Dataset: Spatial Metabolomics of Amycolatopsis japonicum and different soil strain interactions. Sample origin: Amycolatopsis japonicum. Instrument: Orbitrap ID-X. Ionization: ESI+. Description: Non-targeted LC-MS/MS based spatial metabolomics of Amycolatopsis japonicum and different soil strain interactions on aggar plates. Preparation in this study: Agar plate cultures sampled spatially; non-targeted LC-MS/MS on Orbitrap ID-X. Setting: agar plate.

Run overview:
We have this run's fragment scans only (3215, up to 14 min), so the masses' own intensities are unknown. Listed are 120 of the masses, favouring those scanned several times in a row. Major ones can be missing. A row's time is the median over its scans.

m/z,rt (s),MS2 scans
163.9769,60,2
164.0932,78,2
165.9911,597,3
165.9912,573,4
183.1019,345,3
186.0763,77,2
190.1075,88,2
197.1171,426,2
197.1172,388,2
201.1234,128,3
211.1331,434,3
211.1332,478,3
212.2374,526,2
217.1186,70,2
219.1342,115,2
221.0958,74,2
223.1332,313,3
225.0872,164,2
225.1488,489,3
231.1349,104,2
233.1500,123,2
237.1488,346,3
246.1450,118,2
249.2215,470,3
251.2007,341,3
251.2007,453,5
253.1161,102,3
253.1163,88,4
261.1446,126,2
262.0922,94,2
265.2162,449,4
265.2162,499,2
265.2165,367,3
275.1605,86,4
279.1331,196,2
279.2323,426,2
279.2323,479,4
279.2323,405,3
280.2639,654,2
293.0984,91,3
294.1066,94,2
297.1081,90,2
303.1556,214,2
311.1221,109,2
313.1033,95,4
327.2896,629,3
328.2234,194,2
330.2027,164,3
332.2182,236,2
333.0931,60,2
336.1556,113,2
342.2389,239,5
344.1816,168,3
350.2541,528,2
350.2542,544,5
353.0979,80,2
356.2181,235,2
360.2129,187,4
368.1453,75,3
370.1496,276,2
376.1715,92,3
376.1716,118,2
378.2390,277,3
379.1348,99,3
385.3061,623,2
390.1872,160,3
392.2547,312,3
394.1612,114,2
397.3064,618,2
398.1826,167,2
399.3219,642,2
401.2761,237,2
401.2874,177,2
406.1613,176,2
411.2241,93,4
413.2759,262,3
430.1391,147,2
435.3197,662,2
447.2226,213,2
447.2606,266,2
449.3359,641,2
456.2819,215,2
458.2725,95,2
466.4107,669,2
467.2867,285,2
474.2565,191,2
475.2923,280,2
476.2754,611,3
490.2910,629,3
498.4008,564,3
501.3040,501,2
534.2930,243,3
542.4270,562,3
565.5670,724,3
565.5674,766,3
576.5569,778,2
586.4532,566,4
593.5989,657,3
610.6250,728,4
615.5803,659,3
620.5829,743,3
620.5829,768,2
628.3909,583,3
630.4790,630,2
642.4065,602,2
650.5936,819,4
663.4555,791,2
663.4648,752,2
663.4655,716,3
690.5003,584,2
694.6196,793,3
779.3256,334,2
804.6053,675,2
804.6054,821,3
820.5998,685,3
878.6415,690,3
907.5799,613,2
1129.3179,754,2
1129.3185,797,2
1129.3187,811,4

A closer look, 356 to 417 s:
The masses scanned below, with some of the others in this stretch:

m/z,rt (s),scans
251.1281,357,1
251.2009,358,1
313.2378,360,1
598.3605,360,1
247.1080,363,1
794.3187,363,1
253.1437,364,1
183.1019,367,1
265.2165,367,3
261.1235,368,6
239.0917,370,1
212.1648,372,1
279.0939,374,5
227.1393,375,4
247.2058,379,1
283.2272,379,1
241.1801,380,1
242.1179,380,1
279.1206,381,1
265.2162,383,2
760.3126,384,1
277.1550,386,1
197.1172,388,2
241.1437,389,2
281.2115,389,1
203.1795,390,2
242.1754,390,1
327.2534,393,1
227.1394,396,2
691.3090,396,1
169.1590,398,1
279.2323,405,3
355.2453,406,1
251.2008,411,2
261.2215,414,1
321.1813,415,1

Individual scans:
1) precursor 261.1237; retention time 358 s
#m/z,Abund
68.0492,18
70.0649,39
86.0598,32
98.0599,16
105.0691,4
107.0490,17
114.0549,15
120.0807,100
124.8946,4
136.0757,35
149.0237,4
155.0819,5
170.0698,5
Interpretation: Ion formula C14H17N2O3+; adduct and structure open.
Fragment ions: 68.0492 C4H6N+; 70.0649 C4H8N+; 86.0598 C4H8NO+; 98.0599 C5H8NO+; 105.0691 C8H9+; 107.0490 C7H7O+; 114.0549 C5H8NO2+; 120.0807 C8H10N+; 136.0757 C8H10NO+; 149.0237 C8H5O3+; 155.0819 C7H11N2O2+

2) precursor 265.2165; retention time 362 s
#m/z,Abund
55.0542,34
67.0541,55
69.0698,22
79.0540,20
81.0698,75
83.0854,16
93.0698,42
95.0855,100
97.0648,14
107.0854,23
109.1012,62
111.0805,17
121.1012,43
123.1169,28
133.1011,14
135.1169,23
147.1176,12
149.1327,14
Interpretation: Ion formula C17H29O2+; adduct and structure open.
Fragment ions: 55.0542 C4H7+; 67.0541 C5H7+; 69.0698 C5H9+; 79.0540 C6H7+; 81.0698 C6H9+; 83.0854 C6H11+; 93.0698 C7H9+; 95.0855 C7H11+; 97.0648 C6H9O+; 107.0854 C8H11+; 109.1012 C8H13+; 111.0805 C7H11O+; 121.1012 C9H13+; 123.1169 C9H15+; 133.1011 C10H13+; 135.1169 C10H15+; 147.1176 C11H15+; 149.1327 C11H17+

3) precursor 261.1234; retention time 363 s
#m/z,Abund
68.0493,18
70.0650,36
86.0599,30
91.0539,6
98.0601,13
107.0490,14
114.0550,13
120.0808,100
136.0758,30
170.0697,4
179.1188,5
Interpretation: Ion formula C14H17N2O3+; adduct and structure open.
Fragment ions: 68.0493 C4H6N+; 70.0650 C4H8N+; 86.0599 C4H8NO+; 91.0539 C7H7+; 98.0601 C5H8NO+; 107.0490 C7H7O+; 114.0550 C5H8NO2+; 120.0808 C8H10N+; 136.0758 C8H10NO+

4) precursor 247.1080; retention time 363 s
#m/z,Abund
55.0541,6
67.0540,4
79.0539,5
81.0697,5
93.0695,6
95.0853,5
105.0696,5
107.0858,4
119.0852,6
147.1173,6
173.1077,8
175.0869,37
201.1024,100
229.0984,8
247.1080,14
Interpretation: C13H15N2O3+; most likely C13H14N2O3 as [M+H]+. No structure assigned.
Possible structures for C13H14N2O3 [M+H]+ (probability): Cc1nc2cccc(OC(C)C(=O)O)c2nc1C (in silico) (0.06); 2-[(6-methoxyquinolin-8-yl)amino]propanoic acid, COc1cc(NC(C)C(=O)O)c2ncccc2c1 (0.04); other (0.90)
Fragment ions: 55.0541 C4H7+; 67.0540 C5H7+; 79.0539 C6H7+; 81.0697 C6H9+; 93.0695 C7H9+; 95.0853 C7H11+; 105.0696 C8H9+; 107.0858 C8H11+; 119.0852 C9H11+; 147.1173 C11H15+ loss of C2N2O3; 173.1077 C11H13N2+ loss of C2H2O3; 175.0869 C10H11N2O+ loss of C3H4O2; 201.1024 C12H13N2O+ loss of CH2O2; 247.1080 precursor

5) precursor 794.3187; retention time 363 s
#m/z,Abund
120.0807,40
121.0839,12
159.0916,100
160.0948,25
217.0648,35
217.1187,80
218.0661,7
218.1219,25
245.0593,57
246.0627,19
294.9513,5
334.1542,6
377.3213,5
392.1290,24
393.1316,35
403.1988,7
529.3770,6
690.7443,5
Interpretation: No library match. Formula: undetermined. By mass alone: 159.0916 C10H11N2+, 120.0807 C8H10N+. Possible markers: 159.0916 (tryptophan immonium), 120.0807 (phenylalanine immonium).

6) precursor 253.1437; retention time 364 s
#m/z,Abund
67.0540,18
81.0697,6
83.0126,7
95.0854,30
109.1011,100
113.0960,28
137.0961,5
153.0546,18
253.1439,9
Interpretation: C14H21O4+; most likely C14H20O4 as [M+H]+. No structure assigned.
Possible structures for C14H20O4 [M+H]+ (probability): 4-hydroxy-3-methyl-6-[(5R)-5-methyl-6-oxoheptyl]pyran-2-one, CC(=O)C(C)CCCCc1cc(O)c(C)c(=O)o1 (0.44); other (0.56)
Fragment ions: 67.0540 C5H7+; 81.0697 C6H9+; 83.0126 C4H3O2+; 95.0854 C7H11+; 109.1011 C8H13+; 113.0960 C7H13O+; 137.0961 C9H13O+; 153.0546 C8H9O3+; 253.1439 precursor

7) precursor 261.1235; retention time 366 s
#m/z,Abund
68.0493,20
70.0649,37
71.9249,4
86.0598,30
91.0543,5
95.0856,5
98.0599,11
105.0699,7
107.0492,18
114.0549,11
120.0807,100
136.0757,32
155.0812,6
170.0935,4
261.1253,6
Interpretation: Ion formula C14H17N2O3+; adduct and structure open.
Fragment ions: 68.0493 C4H6N+; 70.0649 C4H8N+; 86.0598 C4H8NO+; 91.0543 C7H7+; 95.0856 C7H11+; 98.0599 C5H8NO+; 105.0699 C8H9+; 107.0492 C7H7O+; 114.0549 C5H8NO2+; 120.0807 C8H10N+; 136.0757 C8H10NO+; 155.0812 C7H11N2O2+; 261.1253 precursor

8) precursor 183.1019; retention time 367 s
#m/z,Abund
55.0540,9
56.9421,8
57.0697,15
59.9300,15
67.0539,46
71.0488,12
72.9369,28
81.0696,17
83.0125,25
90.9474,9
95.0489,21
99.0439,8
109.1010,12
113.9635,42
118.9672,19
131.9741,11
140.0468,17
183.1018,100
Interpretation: C10H15O3+; most likely C10H14O3 as [M+H]+. No structure assigned.
Possible structures for C10H14O3 [M+H]+ (probability): Germicidin I, Cc1c(O)cc(CC(C)C)oc1=O (0.11); Germicidin J, CCCCc1cc(O)c(C)c(=O)o1 (0.07); other (0.82)
Fragment ions: 55.0540 C4H7+; 57.0697 C4H9+; 67.0539 C5H7+; 71.0488 C4H7O+; 81.0696 C6H9+; 83.0125 C4H3O2+; 95.0489 C6H7O+ loss of C4H8O2; 99.0439 C5H7O2+ loss of C5H8O; 109.1010 C8H13+ loss of C2H2O3; 140.0468 C7H8O3+•; 183.1018 precursor

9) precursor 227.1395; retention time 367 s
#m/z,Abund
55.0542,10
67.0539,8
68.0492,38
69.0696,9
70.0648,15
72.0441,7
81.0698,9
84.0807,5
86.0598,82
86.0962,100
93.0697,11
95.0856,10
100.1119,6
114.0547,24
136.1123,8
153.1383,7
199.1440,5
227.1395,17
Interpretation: [M+H]+ of C11H18N2O3. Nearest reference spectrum cyclo(L-Leu-L-4-Hyp), CC(C)CC1NC(=O)C2CC(O)CN2C1=O; the fit is partial, so an isomer is as likely.
Fragment ions: 67.0539 C5H7+; 68.0492 C4H6N+; 69.0696 C5H9+; 70.0648 C4H8N+; 72.0441 C3H6NO+; 81.0698 C6H9+; 86.0598 C4H8NO+; 86.0962 C5H12N+; 93.0697 C7H9+; 114.0547 C5H8NO2+; 136.1123 C9H14N+ loss of C2H5NO3; 153.1383 C9H17N2+ loss of C2H2O3; 199.1440 C10H19N2O2+ loss of CO; 227.1395 precursor

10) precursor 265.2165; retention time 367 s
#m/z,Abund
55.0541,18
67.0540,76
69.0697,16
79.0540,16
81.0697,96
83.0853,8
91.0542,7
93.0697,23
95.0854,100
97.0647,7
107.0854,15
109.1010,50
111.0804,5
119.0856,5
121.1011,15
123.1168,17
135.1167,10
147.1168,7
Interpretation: Ion formula C17H29O2+; adduct and structure open.
Fragment ions: 55.0541 C4H7+; 67.0540 C5H7+; 69.0697 C5H9+; 79.0540 C6H7+; 81.0697 C6H9+; 83.0853 C6H11+; 91.0542 C7H7+; 93.0697 C7H9+; 95.0854 C7H11+; 97.0647 C6H9O+; 107.0854 C8H11+; 109.1010 C8H13+; 111.0804 C7H11O+; 119.0856 C9H11+; 121.1011 C9H13+; 123.1168 C9H15+; 135.1167 C10H15+; 147.1168 C11H15+

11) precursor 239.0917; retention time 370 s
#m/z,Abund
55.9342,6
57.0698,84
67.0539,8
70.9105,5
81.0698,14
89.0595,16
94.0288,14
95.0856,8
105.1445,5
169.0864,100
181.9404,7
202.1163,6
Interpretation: Best ion formula, uncertain: C12H15O5+.
Fragment ions: 57.0698 C4H9+; 67.0539 C5H7+; 81.0698 C6H9+; 89.0595 C4H9O2+; 95.0856 C7H11+; 169.0864 C9H13O3+ loss of C3H2O2

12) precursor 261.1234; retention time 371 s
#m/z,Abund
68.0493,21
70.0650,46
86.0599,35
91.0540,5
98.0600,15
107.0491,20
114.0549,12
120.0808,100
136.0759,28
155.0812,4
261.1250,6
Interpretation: Ion formula C14H17N2O3+; adduct and structure open.
Fragment ions: 68.0493 C4H6N+; 70.0650 C4H8N+; 86.0599 C4H8NO+; 91.0540 C7H7+; 98.0600 C5H8NO+; 107.0491 C7H7O+; 114.0549 C5H8NO2+; 120.0808 C8H10N+; 136.0759 C8H10NO+; 155.0812 C7H11N2O2+; 261.1250 precursor

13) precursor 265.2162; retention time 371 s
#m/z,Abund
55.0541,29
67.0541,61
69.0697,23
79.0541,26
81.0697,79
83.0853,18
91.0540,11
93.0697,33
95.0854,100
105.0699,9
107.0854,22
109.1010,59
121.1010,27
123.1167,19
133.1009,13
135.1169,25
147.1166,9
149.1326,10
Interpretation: Ion formula C17H29O2+; adduct and structure open.
Fragment ions: 55.0541 C4H7+; 67.0541 C5H7+; 69.0697 C5H9+; 79.0541 C6H7+; 81.0697 C6H9+; 83.0853 C6H11+; 91.0540 C7H7+; 93.0697 C7H9+; 95.0854 C7H11+; 105.0699 C8H9+; 107.0854 C8H11+; 109.1010 C8H13+; 121.1010 C9H13+; 123.1167 C9H15+; 133.1009 C10H13+; 135.1169 C10H15+; 147.1166 C11H15+; 149.1326 C11H17+

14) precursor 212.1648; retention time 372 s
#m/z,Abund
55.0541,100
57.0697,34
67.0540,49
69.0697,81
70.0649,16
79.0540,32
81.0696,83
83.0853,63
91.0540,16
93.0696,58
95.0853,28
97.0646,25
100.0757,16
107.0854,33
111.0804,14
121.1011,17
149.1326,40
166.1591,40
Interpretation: Ion formula C12H22NO2+; adduct and structure open.
Possible structures (probability): 12-amino-12-oxododecanoic acid, NC(=O)CCCCCCCCCCC(=O)O as [M+H-H2O]+ (in silico) (0.06); azacyclotridecane-2,13-dione, O=C1CCCCCCCCCCC(=O)N1 as [M+H]+ (0.06); other (0.88)
Fragment ions: 55.0541 C4H7+; 57.0697 C4H9+; 67.0540 C5H7+; 69.0697 C5H9+; 70.0649 C4H8N+; 79.0540 C6H7+; 81.0696 C6H9+; 83.0853 C6H11+; 91.0540 C7H7+; 93.0696 C7H9+; 95.0853 C7H11+; 97.0646 C6H9O+; 100.0757 C5H10NO+; 107.0854 C8H11+; 111.0804 C7H11O+; 121.1011 C9H13+ loss of C3H9NO2; 149.1326 C11H17+ loss of CH5NO2; 166.1591 C11H20N+ loss of CH2O2

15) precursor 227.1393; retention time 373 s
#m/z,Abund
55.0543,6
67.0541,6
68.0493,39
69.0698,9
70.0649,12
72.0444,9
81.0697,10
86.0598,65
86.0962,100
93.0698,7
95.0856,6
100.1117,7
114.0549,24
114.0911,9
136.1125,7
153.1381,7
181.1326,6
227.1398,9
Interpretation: [M+H]+ of C11H18N2O3. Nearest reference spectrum cyclo(L-Leu-L-4-Hyp), O=C1NC(CC(C)C)C(=O)N2CC(O)CC12; the fit is partial, so an isomer is as likely.
Fragment ions: 67.0541 C5H7+; 68.0493 C4H6N+; 69.0698 C5H9+; 70.0649 C4H8N+; 72.0444 C3H6NO+; 81.0697 C6H9+; 86.0598 C4H8NO+; 86.0962 C5H12N+; 93.0698 C7H9+; 114.0549 C5H8NO2+; 114.0911 C6H12NO+; 136.1125 C9H14N+ loss of C2H5NO3; 153.1381 C9H17N2+ loss of C2H2O3; 181.1326 C10H17N2O+ loss of CH2O2; 227.1398 precursor

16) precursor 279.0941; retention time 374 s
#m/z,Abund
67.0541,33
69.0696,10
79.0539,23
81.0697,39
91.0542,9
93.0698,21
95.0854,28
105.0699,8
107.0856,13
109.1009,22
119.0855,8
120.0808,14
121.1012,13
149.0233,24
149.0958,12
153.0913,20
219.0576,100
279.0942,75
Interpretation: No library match. Formula: undetermined. By mass alone: 153.0913 C9H13O2+, 120.0808 C8H10N+, 95.0854 C7H11+, 93.0698 C7H9+, 91.0542 C7H7+, 81.0697 C6H9+, 79.0539 C6H7+, 69.0696 C5H9+, 67.0541 C5H7+.

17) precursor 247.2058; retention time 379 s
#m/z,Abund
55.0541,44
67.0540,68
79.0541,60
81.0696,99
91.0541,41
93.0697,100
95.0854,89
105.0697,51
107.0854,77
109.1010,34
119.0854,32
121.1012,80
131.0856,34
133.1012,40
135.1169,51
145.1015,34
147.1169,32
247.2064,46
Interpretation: A weak lead: FA 17:3, C17H28O2, [M+H-H2O]+.
Fragment ions: 55.0541 C4H7+; 67.0540 C5H7+; 79.0541 C6H7+; 81.0696 C6H9+; 91.0541 C7H7+; 93.0697 C7H9+; 95.0854 C7H11+; 105.0697 C8H9+; 107.0854 C8H11+; 109.1010 C8H13+; 119.0854 C9H11+; 121.1012 C9H13+; 131.0856 C10H11+; 133.1012 C10H13+; 135.1169 C10H15+; 145.1015 C11H13+; 147.1169 C11H15+; 247.2064 precursor

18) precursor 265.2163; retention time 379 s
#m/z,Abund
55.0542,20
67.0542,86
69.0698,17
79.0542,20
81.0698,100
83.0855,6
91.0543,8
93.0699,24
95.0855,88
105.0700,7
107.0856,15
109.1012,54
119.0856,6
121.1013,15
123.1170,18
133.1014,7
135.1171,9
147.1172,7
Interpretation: Comes out with scan 17, and the two masses fit one molecule, C17H28O2, as [M+H-H2O]+ there and [M+H]+ here. So this ion is probably C17H29O2+.
Fragment ions: 55.0542 C4H7+; 67.0542 C5H7+; 69.0698 C5H9+; 79.0542 C6H7+; 81.0698 C6H9+; 83.0855 C6H11+; 91.0543 C7H7+; 93.0699 C7H9+; 95.0855 C7H11+; 105.0700 C8H9+; 107.0856 C8H11+; 109.1012 C8H13+; 119.0856 C9H11+; 121.1013 C9H13+; 123.1170 C9H15+; 133.1014 C10H13+; 135.1171 C10H15+; 147.1172 C11H15+

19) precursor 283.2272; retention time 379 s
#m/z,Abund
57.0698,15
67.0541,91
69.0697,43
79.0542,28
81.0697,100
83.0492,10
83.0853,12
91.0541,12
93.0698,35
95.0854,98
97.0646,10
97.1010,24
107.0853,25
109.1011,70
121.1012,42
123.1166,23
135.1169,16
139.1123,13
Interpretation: Level 3: related to FA 18:2;O, with -CH2 (-14.0157 Da). 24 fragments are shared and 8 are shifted. Likely C17H30O3, observed as [M+H]+. Most simply one CH2 fewer (demethylated form or lower homolog), position undetermined. The scaffold is a hypothesis.
Fragment ions: 57.0698 C4H9+; 67.0541 C5H7+; 69.0697 C5H9+; 79.0542 C6H7+; 81.0697 C6H9+; 83.0492 C5H7O+; 83.0853 C6H11+; 91.0541 C7H7+; 93.0698 C7H9+; 95.0854 C7H11+; 97.0646 C6H9O+; 97.1010 C7H13+; 107.0853 C8H11+; 109.1011 C8H13+; 121.1012 C9H13+; 123.1166 C9H15+; 135.1169 C10H15+; 139.1123 C9H15O+

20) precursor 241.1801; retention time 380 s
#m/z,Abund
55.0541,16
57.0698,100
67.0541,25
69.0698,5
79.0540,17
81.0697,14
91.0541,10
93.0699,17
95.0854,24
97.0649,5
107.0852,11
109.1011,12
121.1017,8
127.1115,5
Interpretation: C14H25O3+; most likely C14H24O3 as [M+H]+. No structure assigned.
Fragment ions: 55.0541 C4H7+; 57.0698 C4H9+; 67.0541 C5H7+; 69.0698 C5H9+; 79.0540 C6H7+; 81.0697 C6H9+; 91.0541 C7H7+; 93.0699 C7H9+; 95.0854 C7H11+; 97.0649 C6H9O+; 107.0852 C8H11+; 109.1011 C8H13+; 121.1017 C9H13+; 127.1115 C8H15O+

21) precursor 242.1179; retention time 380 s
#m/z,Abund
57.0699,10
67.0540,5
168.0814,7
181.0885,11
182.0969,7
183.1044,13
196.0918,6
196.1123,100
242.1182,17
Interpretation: C15H16NO2+; most likely C15H15NO2 as [M+H]+. No structure assigned.
Fragment ions: 57.0699 C4H9+; 67.0540 C5H7+; 168.0814 C12H10N+ loss of C3H6O2; 181.0885 C13H11N+•; 182.0969 C13H12N+ loss of C2H4O2; 183.1044 C13H13N+•; 196.1123 C14H14N+ loss of CH2O2; 242.1182 precursor

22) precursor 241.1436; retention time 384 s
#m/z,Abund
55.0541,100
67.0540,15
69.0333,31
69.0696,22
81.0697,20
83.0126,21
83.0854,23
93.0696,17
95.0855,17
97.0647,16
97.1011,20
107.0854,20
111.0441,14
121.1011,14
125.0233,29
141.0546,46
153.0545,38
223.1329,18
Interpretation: C13H21O4+; most likely C13H20O4 as [M+H]+. No structure assigned.
Possible structures for C13H20O4 [M+H]+ (probability): Violapyrone L, Cc1c(O)cc(CCCC(O)C(C)C)oc1=O (0.11); Violapyrone F, Cc1c(O)cc(CCCCC(C)(C)O)oc1=O (0.04); other (0.85)
Fragment ions: 55.0541 C4H7+; 67.0540 C5H7+; 69.0333 C4H5O+; 69.0696 C5H9+; 81.0697 C6H9+; 83.0126 C4H3O2+; 83.0854 C6H11+; 93.0696 C7H9+; 95.0855 C7H11+; 97.0647 C6H9O+; 97.1011 C7H13+; 107.0854 C8H11+; 111.0441 C6H7O2+; 121.1011 C9H13+; 125.0233 C6H5O3+; 141.0546 C7H9O3+; 153.0545 C8H9O3+ loss of C5H12O; 223.1329 C13H19O3+ loss of H2O

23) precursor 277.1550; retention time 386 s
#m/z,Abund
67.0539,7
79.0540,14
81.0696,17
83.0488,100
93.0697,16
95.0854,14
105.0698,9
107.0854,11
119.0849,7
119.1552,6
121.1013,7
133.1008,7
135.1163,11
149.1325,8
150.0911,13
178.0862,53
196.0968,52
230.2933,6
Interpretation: Best ion formula, uncertain: C15H21N2O3+.
Fragment ions: 67.0539 C5H7+; 79.0540 C6H7+; 81.0696 C6H9+; 83.0488 C5H7O+; 93.0697 C7H9+; 95.0854 C7H11+; 105.0698 C8H9+; 107.0854 C8H11+; 119.0849 C9H11+; 121.1013 C9H13+; 133.1008 C10H13+; 135.1163 C10H15+; 149.1325 C11H17+; 150.0911 C9H12NO+; 178.0862 C10H12NO2+ loss of C5H9NO; 196.0968 C10H14NO3+ loss of C5H7N

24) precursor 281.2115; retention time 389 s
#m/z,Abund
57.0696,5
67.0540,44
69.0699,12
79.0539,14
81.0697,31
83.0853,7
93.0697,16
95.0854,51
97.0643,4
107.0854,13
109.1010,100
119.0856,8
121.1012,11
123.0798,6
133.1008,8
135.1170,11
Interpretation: Ion formula C17H29O3+; adduct and structure open.
Fragment ions: 57.0696 C4H9+; 67.0540 C5H7+; 69.0699 C5H9+; 79.0539 C6H7+; 81.0697 C6H9+; 83.0853 C6H11+; 93.0697 C7H9+; 95.0854 C7H11+; 97.0643 C6H9O+; 107.0854 C8H11+; 109.1010 C8H13+; 119.0856 C9H11+; 121.1012 C9H13+; 123.0798 C8H11O+; 133.1008 C10H13+; 135.1170 C10H15+

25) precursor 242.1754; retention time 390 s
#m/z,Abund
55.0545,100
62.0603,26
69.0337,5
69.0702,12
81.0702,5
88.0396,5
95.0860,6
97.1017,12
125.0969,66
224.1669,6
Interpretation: C13H24NO3+; most likely C13H23NO3 as [M+H]+. No structure assigned.
Possible structures for C13H23NO3 [M+H]+ (probability): Asenjonamide A, CCCCC=C(C)C(=O)C(C)C(=O)NCCO (0.44); other (0.56)
Fragment ions: 55.0545 C4H7+; 62.0603 C2H8NO+; 69.0337 C4H5O+; 69.0702 C5H9+; 81.0702 C6H9+; 88.0396 C3H6NO2+; 95.0860 C7H11+; 97.1017 C7H13+; 125.0969 C8H13O+

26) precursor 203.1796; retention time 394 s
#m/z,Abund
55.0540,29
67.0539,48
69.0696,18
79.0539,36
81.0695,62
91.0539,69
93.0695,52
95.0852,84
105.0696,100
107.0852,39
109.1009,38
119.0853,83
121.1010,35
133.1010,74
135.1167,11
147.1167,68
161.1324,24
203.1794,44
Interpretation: Ion formula C15H23+; adduct and structure open.
Fragment ions: 55.0540 C4H7+; 67.0539 C5H7+; 69.0696 C5H9+; 79.0539 C6H7+; 81.0695 C6H9+; 91.0539 C7H7+; 93.0695 C7H9+; 95.0852 C7H11+; 105.0696 C8H9+ loss of C7H14; 107.0852 C8H11+ loss of C7H12; 109.1009 C8H13+ loss of C7H10; 119.0853 C9H11+ loss of C6H12; 121.1010 C9H13+ loss of C6H10; 133.1010 C10H13+ loss of C5H10; 135.1167 C10H15+ loss of C5H8; 147.1167 C11H15+ loss of C4H8; 161.1324 C12H17+ loss of C3H6; 203.1794 precursor

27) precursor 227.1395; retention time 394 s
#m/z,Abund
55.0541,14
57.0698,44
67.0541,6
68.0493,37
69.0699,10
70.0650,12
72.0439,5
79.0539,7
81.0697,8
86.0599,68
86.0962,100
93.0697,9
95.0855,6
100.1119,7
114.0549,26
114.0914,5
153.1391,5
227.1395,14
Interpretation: [M+H]+ of C11H18N2O3; a weak lead is cyclo(L-Leu-L-4-Hyp), CC(C)CC1NC(=O)C2CC(O)CN2C1=O or something close to it.
Possible structures for C11H18N2O3 [M+H]+ (probability): cyclo(L-Leu-L-4-Hyp), CC(C)CC1NC(=O)C2CC(O)CN2C1=O (0.41); CC(C)CC1NC(=O)C2C(O)CCN2C1=O (0.26); CCC(C)C1NC(=O)C2C(O)CCN2C1=O (0.05); CCC(C)C1NC(=O)C2CCC(O)N2C1=O (0.04); CC(C)CC1N=C(O)C2CCC(O)N2C1=O (0.03); other (0.21)
Fragment ions: 55.0541 C4H7+; 57.0698 C4H9+; 67.0541 C5H7+; 68.0493 C4H6N+; 69.0699 C5H9+; 70.0650 C4H8N+; 72.0439 C3H6NO+; 79.0539 C6H7+; 81.0697 C6H9+; 86.0599 C4H8NO+; 86.0962 C5H12N+; 93.0697 C7H9+; 95.0855 C7H11+; 100.1119 C6H14N+; 114.0549 C5H8NO2+; 114.0914 C6H12NO+; 153.1391 C9H17N2+ loss of C2H2O3; 227.1395 precursor

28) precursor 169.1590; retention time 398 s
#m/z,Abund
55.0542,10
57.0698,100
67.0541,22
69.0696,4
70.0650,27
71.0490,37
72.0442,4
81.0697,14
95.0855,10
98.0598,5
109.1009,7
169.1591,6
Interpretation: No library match. Formula: undetermined. By mass alone: 109.1009 C8H13+, 95.0855 C7H11+, 81.0697 C6H9+, 71.0490 C4H7O+, 67.0541 C5H7+, 57.0698 C4H9+, 55.0542 C4H7+.

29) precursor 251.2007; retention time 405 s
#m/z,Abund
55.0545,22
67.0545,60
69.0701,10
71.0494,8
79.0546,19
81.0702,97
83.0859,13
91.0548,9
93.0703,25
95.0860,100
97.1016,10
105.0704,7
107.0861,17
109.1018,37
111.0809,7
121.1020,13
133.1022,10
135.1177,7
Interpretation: Ion formula C16H27O2+; adduct and structure open.
Fragment ions: 55.0545 C4H7+; 67.0545 C5H7+; 69.0701 C5H9+; 71.0494 C4H7O+; 79.0546 C6H7+; 81.0702 C6H9+; 83.0859 C6H11+; 91.0548 C7H7+; 93.0703 C7H9+; 95.0860 C7H11+; 97.1016 C7H13+; 105.0704 C8H9+; 107.0861 C8H11+; 109.1018 C8H13+; 111.0809 C7H11O+; 121.1020 C9H13+; 135.1177 C10H15+

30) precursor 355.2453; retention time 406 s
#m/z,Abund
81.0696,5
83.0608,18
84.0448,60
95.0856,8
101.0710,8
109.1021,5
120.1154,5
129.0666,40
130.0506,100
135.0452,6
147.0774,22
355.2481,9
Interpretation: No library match. Formula: undetermined. By mass alone: 101.0710 C4H9N2O+, 95.0856 C7H11+, 84.0448 C4H6NO+, 83.0608 C4H7N2+, 81.0696 C6H9+. Possible markers: 84.0448 (glutamate or glutamine fragment).

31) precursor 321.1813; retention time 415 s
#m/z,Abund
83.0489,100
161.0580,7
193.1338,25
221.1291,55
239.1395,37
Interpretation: C17H25N2O4+; most likely C17H24N2O4 as [M+H]+. No structure assigned.
Fragment ions: 83.0489 C5H7O+; 193.1338 C11H17N2O+; 221.1291 C12H17N2O2+; 239.1395 C12H19N2O3+ loss of C5H6O

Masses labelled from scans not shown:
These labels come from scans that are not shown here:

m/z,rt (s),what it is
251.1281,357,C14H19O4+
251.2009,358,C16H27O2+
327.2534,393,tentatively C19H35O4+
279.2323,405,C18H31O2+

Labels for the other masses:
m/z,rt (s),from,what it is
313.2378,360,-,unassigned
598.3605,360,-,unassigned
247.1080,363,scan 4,probably C13H14N2O3 [M+H]+
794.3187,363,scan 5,unassigned
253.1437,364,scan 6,probably C14H20O4 [M+H]+
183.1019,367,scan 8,probably C10H14O3 [M+H]+
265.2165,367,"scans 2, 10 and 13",C17H29O2+
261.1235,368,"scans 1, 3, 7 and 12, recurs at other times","C14H17N2O3+ (perhaps background, or a peak's tail)"
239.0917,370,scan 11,tentatively C12H15O5+
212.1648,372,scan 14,C12H22NO2+
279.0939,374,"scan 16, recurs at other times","unassigned (perhaps background, or a peak's tail)"
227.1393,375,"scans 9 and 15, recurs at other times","tentatively cyclo(L-Leu-L-4-Hyp) or an isomer, C11H18N2O3 [M+H]+ (perhaps background, or a peak's tail)"
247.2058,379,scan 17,"tentatively FA 17:3, C17H28O2 [M+H-H2O]+"
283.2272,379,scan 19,probably C17H30O3 [M+H]+
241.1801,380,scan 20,probably C14H24O3 [M+H]+
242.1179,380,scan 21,probably C15H15NO2 [M+H]+
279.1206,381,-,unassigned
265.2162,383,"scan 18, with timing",probably [M+H]+ of the molecule that gives 247.2058 (tentatively FA 17:3)
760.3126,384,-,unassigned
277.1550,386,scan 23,tentatively C15H21N2O3+
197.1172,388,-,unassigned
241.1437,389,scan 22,probably C13H20O4 [M+H]+
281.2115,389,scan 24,C17H29O3+
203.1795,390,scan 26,C15H23+
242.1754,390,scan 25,probably C13H23NO3 [M+H]+
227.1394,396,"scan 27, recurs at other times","tentatively cyclo(L-Leu-L-4-Hyp) or an isomer, C11H18N2O3 [M+H]+ (perhaps background, or a peak's tail)"
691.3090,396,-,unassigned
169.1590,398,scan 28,unassigned
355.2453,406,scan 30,unassigned
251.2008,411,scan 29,C16H27O2+
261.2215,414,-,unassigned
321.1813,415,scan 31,probably C17H24N2O4 [M+H]+

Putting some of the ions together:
- At 379 s, 2 masses probably come from one molecule, tentatively FA 17:3 (C17H28O2): 247.2058 [M+H-H2O]+ and 265.2162 [M+H]+.